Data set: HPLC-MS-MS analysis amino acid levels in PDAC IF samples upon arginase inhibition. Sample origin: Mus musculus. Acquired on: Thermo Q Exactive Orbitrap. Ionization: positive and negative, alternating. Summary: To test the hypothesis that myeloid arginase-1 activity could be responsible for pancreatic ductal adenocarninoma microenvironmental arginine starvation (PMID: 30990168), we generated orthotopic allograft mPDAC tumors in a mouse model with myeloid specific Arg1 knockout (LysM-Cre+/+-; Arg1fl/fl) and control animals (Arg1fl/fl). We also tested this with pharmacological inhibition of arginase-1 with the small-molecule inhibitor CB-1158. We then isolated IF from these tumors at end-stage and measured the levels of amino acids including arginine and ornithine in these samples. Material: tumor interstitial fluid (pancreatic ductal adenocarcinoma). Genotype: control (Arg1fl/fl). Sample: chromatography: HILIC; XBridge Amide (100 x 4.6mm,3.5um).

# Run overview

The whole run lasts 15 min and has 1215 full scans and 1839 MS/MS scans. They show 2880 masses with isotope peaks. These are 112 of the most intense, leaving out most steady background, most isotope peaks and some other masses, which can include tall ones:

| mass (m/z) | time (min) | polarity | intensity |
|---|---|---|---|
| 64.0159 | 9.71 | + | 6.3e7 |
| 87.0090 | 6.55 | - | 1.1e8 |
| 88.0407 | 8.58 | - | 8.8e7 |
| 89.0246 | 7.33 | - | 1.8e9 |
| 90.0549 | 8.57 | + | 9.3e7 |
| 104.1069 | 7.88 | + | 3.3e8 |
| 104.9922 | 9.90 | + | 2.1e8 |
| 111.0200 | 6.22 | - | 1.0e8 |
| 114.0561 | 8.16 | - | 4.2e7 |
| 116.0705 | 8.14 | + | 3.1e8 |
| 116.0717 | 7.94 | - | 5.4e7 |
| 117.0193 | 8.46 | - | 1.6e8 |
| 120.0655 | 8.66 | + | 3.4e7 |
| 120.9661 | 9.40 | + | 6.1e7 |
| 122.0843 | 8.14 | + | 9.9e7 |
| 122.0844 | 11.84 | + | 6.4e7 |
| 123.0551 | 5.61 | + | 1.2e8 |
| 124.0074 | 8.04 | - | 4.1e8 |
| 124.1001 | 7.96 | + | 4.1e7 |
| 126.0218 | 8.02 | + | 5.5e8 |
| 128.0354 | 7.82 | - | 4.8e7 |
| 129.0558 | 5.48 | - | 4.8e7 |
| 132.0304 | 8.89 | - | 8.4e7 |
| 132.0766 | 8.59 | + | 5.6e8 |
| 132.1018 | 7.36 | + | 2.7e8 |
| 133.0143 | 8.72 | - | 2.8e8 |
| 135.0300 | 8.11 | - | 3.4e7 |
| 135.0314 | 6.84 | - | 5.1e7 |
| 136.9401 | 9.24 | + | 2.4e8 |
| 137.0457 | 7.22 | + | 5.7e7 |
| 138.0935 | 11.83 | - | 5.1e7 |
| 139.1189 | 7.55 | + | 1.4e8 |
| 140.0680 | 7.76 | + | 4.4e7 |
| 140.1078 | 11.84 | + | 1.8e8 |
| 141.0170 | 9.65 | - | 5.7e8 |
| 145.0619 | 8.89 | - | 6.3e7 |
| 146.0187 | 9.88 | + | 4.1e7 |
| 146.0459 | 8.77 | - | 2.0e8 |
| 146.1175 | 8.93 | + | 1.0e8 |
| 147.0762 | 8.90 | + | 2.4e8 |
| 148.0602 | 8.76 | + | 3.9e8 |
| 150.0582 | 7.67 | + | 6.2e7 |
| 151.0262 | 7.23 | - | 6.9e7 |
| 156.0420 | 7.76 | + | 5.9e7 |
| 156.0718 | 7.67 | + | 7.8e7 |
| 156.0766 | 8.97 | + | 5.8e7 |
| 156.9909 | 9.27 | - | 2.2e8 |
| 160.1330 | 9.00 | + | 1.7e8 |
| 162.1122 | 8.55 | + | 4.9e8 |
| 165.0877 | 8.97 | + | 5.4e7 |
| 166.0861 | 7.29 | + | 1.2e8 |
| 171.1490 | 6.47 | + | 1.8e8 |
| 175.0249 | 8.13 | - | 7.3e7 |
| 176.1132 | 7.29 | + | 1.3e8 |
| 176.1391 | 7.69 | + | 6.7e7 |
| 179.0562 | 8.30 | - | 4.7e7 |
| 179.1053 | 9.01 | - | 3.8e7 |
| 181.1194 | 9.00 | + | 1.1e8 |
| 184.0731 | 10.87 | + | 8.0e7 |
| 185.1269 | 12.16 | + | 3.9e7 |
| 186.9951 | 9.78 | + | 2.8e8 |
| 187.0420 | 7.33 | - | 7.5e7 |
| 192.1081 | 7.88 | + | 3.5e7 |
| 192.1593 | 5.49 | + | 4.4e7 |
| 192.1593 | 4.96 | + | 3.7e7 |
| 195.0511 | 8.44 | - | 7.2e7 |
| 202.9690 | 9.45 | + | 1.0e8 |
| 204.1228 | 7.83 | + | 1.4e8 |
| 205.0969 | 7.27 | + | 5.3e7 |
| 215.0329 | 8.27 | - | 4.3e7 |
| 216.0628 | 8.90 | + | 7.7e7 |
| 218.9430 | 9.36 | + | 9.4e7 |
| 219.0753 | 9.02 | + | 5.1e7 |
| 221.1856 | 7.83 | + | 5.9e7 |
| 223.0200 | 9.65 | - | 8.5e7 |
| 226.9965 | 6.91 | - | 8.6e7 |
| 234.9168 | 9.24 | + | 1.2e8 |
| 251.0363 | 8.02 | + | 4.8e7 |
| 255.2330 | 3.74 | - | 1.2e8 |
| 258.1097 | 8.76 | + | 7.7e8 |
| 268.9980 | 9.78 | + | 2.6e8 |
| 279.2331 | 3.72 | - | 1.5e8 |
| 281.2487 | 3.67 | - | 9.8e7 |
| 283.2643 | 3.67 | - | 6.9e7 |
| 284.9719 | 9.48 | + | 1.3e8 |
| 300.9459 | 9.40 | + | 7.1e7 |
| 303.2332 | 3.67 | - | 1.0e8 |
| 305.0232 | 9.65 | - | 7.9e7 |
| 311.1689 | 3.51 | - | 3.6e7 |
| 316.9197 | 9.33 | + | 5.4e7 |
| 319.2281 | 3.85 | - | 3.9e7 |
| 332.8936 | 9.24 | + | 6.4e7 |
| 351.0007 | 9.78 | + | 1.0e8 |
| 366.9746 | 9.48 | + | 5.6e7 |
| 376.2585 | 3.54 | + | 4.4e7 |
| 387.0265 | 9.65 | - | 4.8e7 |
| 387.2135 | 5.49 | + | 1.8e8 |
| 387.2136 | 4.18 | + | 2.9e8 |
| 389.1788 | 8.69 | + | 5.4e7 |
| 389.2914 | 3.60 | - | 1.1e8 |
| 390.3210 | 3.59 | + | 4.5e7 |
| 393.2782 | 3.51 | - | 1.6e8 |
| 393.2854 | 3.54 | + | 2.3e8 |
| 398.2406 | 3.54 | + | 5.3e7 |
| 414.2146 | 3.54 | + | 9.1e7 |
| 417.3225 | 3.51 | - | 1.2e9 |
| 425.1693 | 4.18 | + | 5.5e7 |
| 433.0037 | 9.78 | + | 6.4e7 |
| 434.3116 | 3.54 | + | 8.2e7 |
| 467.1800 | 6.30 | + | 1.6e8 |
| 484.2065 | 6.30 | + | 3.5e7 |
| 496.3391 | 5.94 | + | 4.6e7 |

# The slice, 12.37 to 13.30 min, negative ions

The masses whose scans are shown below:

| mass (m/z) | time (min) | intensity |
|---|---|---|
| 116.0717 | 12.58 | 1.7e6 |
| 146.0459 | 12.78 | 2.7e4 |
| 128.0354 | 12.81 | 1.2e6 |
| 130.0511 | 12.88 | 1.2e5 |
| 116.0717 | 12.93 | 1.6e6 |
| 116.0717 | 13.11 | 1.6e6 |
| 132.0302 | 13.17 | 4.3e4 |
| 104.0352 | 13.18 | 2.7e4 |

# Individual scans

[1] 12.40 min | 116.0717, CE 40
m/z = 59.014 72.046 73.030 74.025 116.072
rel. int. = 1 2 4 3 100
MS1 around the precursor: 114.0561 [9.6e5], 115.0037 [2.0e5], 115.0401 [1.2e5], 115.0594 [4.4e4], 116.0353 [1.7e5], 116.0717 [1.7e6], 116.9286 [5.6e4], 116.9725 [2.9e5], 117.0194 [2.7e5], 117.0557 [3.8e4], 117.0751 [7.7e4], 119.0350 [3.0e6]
Composition C5H10NO2-; not identified further. Likely class: Carboxylic acids and derivatives.
Peak formulas, by exact mass:
- m/z 116.072 C5H10NO2- precursor
- m/z 74.025 C2H4NO2- loss of C3H6
- m/z 73.030 C3H5O2- loss of C2H5N
- m/z 72.046 C3H6NO- loss of C2H4O
- m/z 59.014 C2H3O2- loss of C3H7N

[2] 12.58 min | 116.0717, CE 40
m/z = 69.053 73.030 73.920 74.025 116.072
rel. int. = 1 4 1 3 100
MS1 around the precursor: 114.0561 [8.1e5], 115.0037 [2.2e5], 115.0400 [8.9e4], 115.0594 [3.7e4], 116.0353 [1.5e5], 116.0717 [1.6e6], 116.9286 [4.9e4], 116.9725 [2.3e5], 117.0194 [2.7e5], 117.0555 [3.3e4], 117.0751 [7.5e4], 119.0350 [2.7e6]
Composition C5H10NO2-; not identified further.
Peak formulas, by exact mass:
- m/z 116.072 C5H10NO2- precursor
- m/z 74.025 C2H4NO2- loss of C3H6
- m/z 73.030 C3H5O2- loss of C2H5N

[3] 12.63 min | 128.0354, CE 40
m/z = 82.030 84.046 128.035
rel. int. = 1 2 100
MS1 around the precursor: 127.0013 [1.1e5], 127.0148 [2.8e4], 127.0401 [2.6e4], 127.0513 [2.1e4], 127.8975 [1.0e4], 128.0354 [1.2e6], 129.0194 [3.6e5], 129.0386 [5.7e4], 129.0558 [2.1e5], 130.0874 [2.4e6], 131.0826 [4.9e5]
Composition C5H6NO3-; not identified further. Likely class: Carboxylic acids and derivatives.
Peak formulas, by exact mass:
- m/z 128.035 C5H6NO3- precursor
- m/z 84.046 C4H6NO- loss of CO2
- m/z 82.030 C4H4NO- loss of CH2O2

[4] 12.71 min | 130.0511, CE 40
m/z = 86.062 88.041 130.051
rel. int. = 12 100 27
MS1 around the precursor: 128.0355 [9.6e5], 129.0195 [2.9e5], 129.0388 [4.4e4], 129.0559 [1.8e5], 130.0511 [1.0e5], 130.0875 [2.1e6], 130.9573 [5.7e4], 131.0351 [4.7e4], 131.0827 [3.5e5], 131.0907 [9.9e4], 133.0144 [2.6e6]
Composition C5H8NO3-; not identified further. Likely class: Carboxylic acids and derivatives.
Peak formulas, by exact mass:
- m/z 130.051 C5H8NO3- precursor
- m/z 88.041 C3H6NO2- loss of C2H2O
- m/z 86.062 C4H8NO- loss of CO2

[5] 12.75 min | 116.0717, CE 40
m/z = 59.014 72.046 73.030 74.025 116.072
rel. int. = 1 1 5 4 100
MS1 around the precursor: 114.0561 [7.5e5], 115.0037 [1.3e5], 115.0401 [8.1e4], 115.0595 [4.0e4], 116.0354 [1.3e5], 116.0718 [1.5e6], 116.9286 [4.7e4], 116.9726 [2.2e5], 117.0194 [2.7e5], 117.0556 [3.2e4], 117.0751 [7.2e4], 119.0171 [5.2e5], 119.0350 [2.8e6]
Composition C5H10NO2-; not identified further. Likely class: Carboxylic acids and derivatives.
Peak formulas, by exact mass:
- m/z 116.072 C5H10NO2- precursor
- m/z 74.025 C2H4NO2- loss of C3H6
- m/z 73.030 C3H5O2- loss of C2H5N
- m/z 72.046 C3H6NO- loss of C2H4O
- m/z 59.014 C2H3O2- loss of C3H7N

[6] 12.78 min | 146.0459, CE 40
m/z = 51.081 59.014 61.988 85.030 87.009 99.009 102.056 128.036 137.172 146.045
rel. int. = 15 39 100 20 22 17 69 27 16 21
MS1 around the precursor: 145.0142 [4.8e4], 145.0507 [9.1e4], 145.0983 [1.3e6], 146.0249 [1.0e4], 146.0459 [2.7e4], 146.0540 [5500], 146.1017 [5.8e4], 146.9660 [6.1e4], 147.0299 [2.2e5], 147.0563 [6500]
Composition C5H8NO4-; not identified further. Likely class: Carboxylic acids and derivatives.
Peak formulas, by exact mass:
- m/z 146.045 C5H8NO4- precursor
- m/z 128.036 C5H6NO3- loss of H2O
- m/z 102.056 C4H8NO2- loss of CO2
- m/z 99.009 C4H3O3- loss of CH5NO
- m/z 87.009 C3H3O3- loss of C2H5NO
- m/z 85.030 C4H5O2- loss of CH3NO2
- m/z 59.014 C2H3O2- loss of C3H5NO2

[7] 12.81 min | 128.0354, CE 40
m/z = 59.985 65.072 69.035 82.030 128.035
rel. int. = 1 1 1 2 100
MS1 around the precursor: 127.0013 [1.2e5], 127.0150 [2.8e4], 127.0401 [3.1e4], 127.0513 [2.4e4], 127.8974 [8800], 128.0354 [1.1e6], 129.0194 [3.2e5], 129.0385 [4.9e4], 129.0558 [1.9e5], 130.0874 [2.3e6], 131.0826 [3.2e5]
Composition C5H6NO3-; not identified further.
Peak formulas, by exact mass:
- m/z 128.035 C5H6NO3- precursor
- m/z 82.030 C4H4NO- loss of CH2O2
- m/z 69.035 C4H5O- loss of CHNO2

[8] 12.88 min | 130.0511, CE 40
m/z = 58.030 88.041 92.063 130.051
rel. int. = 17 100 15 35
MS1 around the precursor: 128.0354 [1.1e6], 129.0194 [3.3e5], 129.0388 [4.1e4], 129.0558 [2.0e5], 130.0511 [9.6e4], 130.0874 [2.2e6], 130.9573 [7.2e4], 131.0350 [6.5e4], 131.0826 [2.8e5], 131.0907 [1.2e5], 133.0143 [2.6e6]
Composition C5H8NO3-; not identified further. Likely class: Carboxylic acids and derivatives.
Peak formulas, by exact mass:
- m/z 130.051 C5H8NO3- precursor
- m/z 88.041 C3H6NO2- loss of C2H2O
- m/z 58.030 C2H4NO- loss of C3H4O2

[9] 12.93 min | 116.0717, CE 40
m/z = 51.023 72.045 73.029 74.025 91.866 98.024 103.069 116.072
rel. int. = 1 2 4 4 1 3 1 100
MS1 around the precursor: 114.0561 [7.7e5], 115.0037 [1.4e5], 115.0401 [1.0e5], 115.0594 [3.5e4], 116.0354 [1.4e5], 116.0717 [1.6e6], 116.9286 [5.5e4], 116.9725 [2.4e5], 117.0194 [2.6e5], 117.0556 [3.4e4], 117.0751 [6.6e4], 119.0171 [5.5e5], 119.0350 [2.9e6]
Composition C5H10NO2-; not identified further. Likely class: Carboxylic acids and derivatives.
Peak formulas, by exact mass:
- m/z 116.072 C5H10NO2- precursor
- m/z 74.025 C2H4NO2- loss of C3H6
- m/z 73.029 C3H5O2- loss of C2H5N
- m/z 72.045 C3H6NO- loss of C2H4O

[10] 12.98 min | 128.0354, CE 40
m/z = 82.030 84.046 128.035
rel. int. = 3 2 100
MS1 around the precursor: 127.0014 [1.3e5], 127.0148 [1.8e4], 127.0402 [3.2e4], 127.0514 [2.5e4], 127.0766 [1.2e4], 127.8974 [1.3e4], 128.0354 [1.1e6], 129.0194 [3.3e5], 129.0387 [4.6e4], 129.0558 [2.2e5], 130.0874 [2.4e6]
Composition C5H6NO3-; not identified further. Likely class: Carboxylic acids and derivatives.
Peak formulas, by exact mass:
- m/z 128.035 C5H6NO3- precursor
- m/z 84.046 C4H6NO- loss of CO2
- m/z 82.030 C4H4NO- loss of CH2O2

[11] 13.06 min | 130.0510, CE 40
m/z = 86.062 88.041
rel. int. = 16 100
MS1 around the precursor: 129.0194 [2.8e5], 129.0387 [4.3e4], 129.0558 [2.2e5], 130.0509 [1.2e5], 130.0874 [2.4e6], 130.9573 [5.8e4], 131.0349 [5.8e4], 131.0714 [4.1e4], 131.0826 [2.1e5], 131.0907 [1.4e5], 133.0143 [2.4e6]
Composition C5H8NO3-; not identified further. Likely class: Carboxylic acids and derivatives.
Peak formulas, by exact mass:
- m/z 88.041 C3H6NO2- loss of C2H2O
- m/z 86.062 C4H8NO- loss of CO2

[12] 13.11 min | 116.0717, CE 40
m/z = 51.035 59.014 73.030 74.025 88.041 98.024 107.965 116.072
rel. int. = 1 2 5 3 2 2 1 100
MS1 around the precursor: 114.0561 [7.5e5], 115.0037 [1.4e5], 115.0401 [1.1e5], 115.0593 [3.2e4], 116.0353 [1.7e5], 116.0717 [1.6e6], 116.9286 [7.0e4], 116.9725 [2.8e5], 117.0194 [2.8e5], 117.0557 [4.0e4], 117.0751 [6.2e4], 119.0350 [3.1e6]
Composition C5H10NO2-; not identified further. Likely class: Carboxylic acids and derivatives.
Peak formulas, by exact mass:
- m/z 116.072 C5H10NO2- precursor
- m/z 88.041 C3H6NO2- loss of C2H4
- m/z 74.025 C2H4NO2- loss of C3H6
- m/z 73.030 C3H5O2- loss of C2H5N
- m/z 59.014 C2H3O2- loss of C3H7N

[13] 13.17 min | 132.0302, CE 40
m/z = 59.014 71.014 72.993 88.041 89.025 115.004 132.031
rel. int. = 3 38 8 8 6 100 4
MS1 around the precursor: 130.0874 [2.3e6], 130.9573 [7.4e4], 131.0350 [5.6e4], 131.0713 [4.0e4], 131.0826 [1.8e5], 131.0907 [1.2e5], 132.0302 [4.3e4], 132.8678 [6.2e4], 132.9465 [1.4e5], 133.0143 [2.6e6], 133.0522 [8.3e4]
Composition C4H6NO4-; not identified further. Likely class: Carboxylic acids and derivatives.
Peak formulas, by exact mass:
- m/z 132.031 C4H6NO4- precursor
- m/z 115.004 C4H3O4- loss of NH3
- m/z 89.025 C3H5O3- loss of HNCO
- m/z 88.041 C3H6NO2- loss of CO2
- m/z 72.993 C2HO3- loss of C2H5NO
- m/z 71.014 C3H3O2- loss of CH3NO2

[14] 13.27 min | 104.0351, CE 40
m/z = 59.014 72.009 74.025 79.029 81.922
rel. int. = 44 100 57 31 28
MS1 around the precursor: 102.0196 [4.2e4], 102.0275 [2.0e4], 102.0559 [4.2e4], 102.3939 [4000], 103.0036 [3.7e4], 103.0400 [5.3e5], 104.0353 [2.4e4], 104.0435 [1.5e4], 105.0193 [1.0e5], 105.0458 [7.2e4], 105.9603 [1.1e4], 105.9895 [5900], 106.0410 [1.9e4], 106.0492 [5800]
Likely formula C3H7NO3 ([M-H]-, ion C3H6NO3-).
Ranked candidates for C3H7NO3 [M-H]-:
- 0.34 SERINE, NC(CO)C(=O)O
- 0.10 2-hydroxy-2-methoxyacetamide, COC(O)C(N)=O
- 0.05 2,3-dihydroxypropanamide, NC(=O)C(O)CO
- 0.51 other
Peak formulas, by exact mass:
- m/z 74.025 C2H4NO2- loss of CH2O
- m/z 72.009 C2H2NO2- loss of CH4O
- m/z 59.014 C2H3O2- loss of CH3NO

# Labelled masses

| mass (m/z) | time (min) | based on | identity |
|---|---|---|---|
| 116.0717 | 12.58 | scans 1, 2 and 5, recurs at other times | C5H10NO2- (perhaps background, or a peak's tail) |
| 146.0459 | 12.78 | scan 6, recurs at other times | C5H8NO4- (perhaps background, or a peak's tail) |
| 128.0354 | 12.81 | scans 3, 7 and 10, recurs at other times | C5H6NO3- (perhaps background, or a peak's tail) |
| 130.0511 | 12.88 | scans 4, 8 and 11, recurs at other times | C5H8NO3- (perhaps background, or a peak's tail) |
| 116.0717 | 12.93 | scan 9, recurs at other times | C5H10NO2- (perhaps background, or a peak's tail) |
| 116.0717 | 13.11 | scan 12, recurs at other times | C5H10NO2- (perhaps background, or a peak's tail) |
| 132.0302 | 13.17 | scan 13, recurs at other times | C4H6NO4- (perhaps background, or a peak's tail) |
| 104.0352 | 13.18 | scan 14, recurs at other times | probably C3H7NO3 [M-H]- (perhaps background, or a peak's tail) |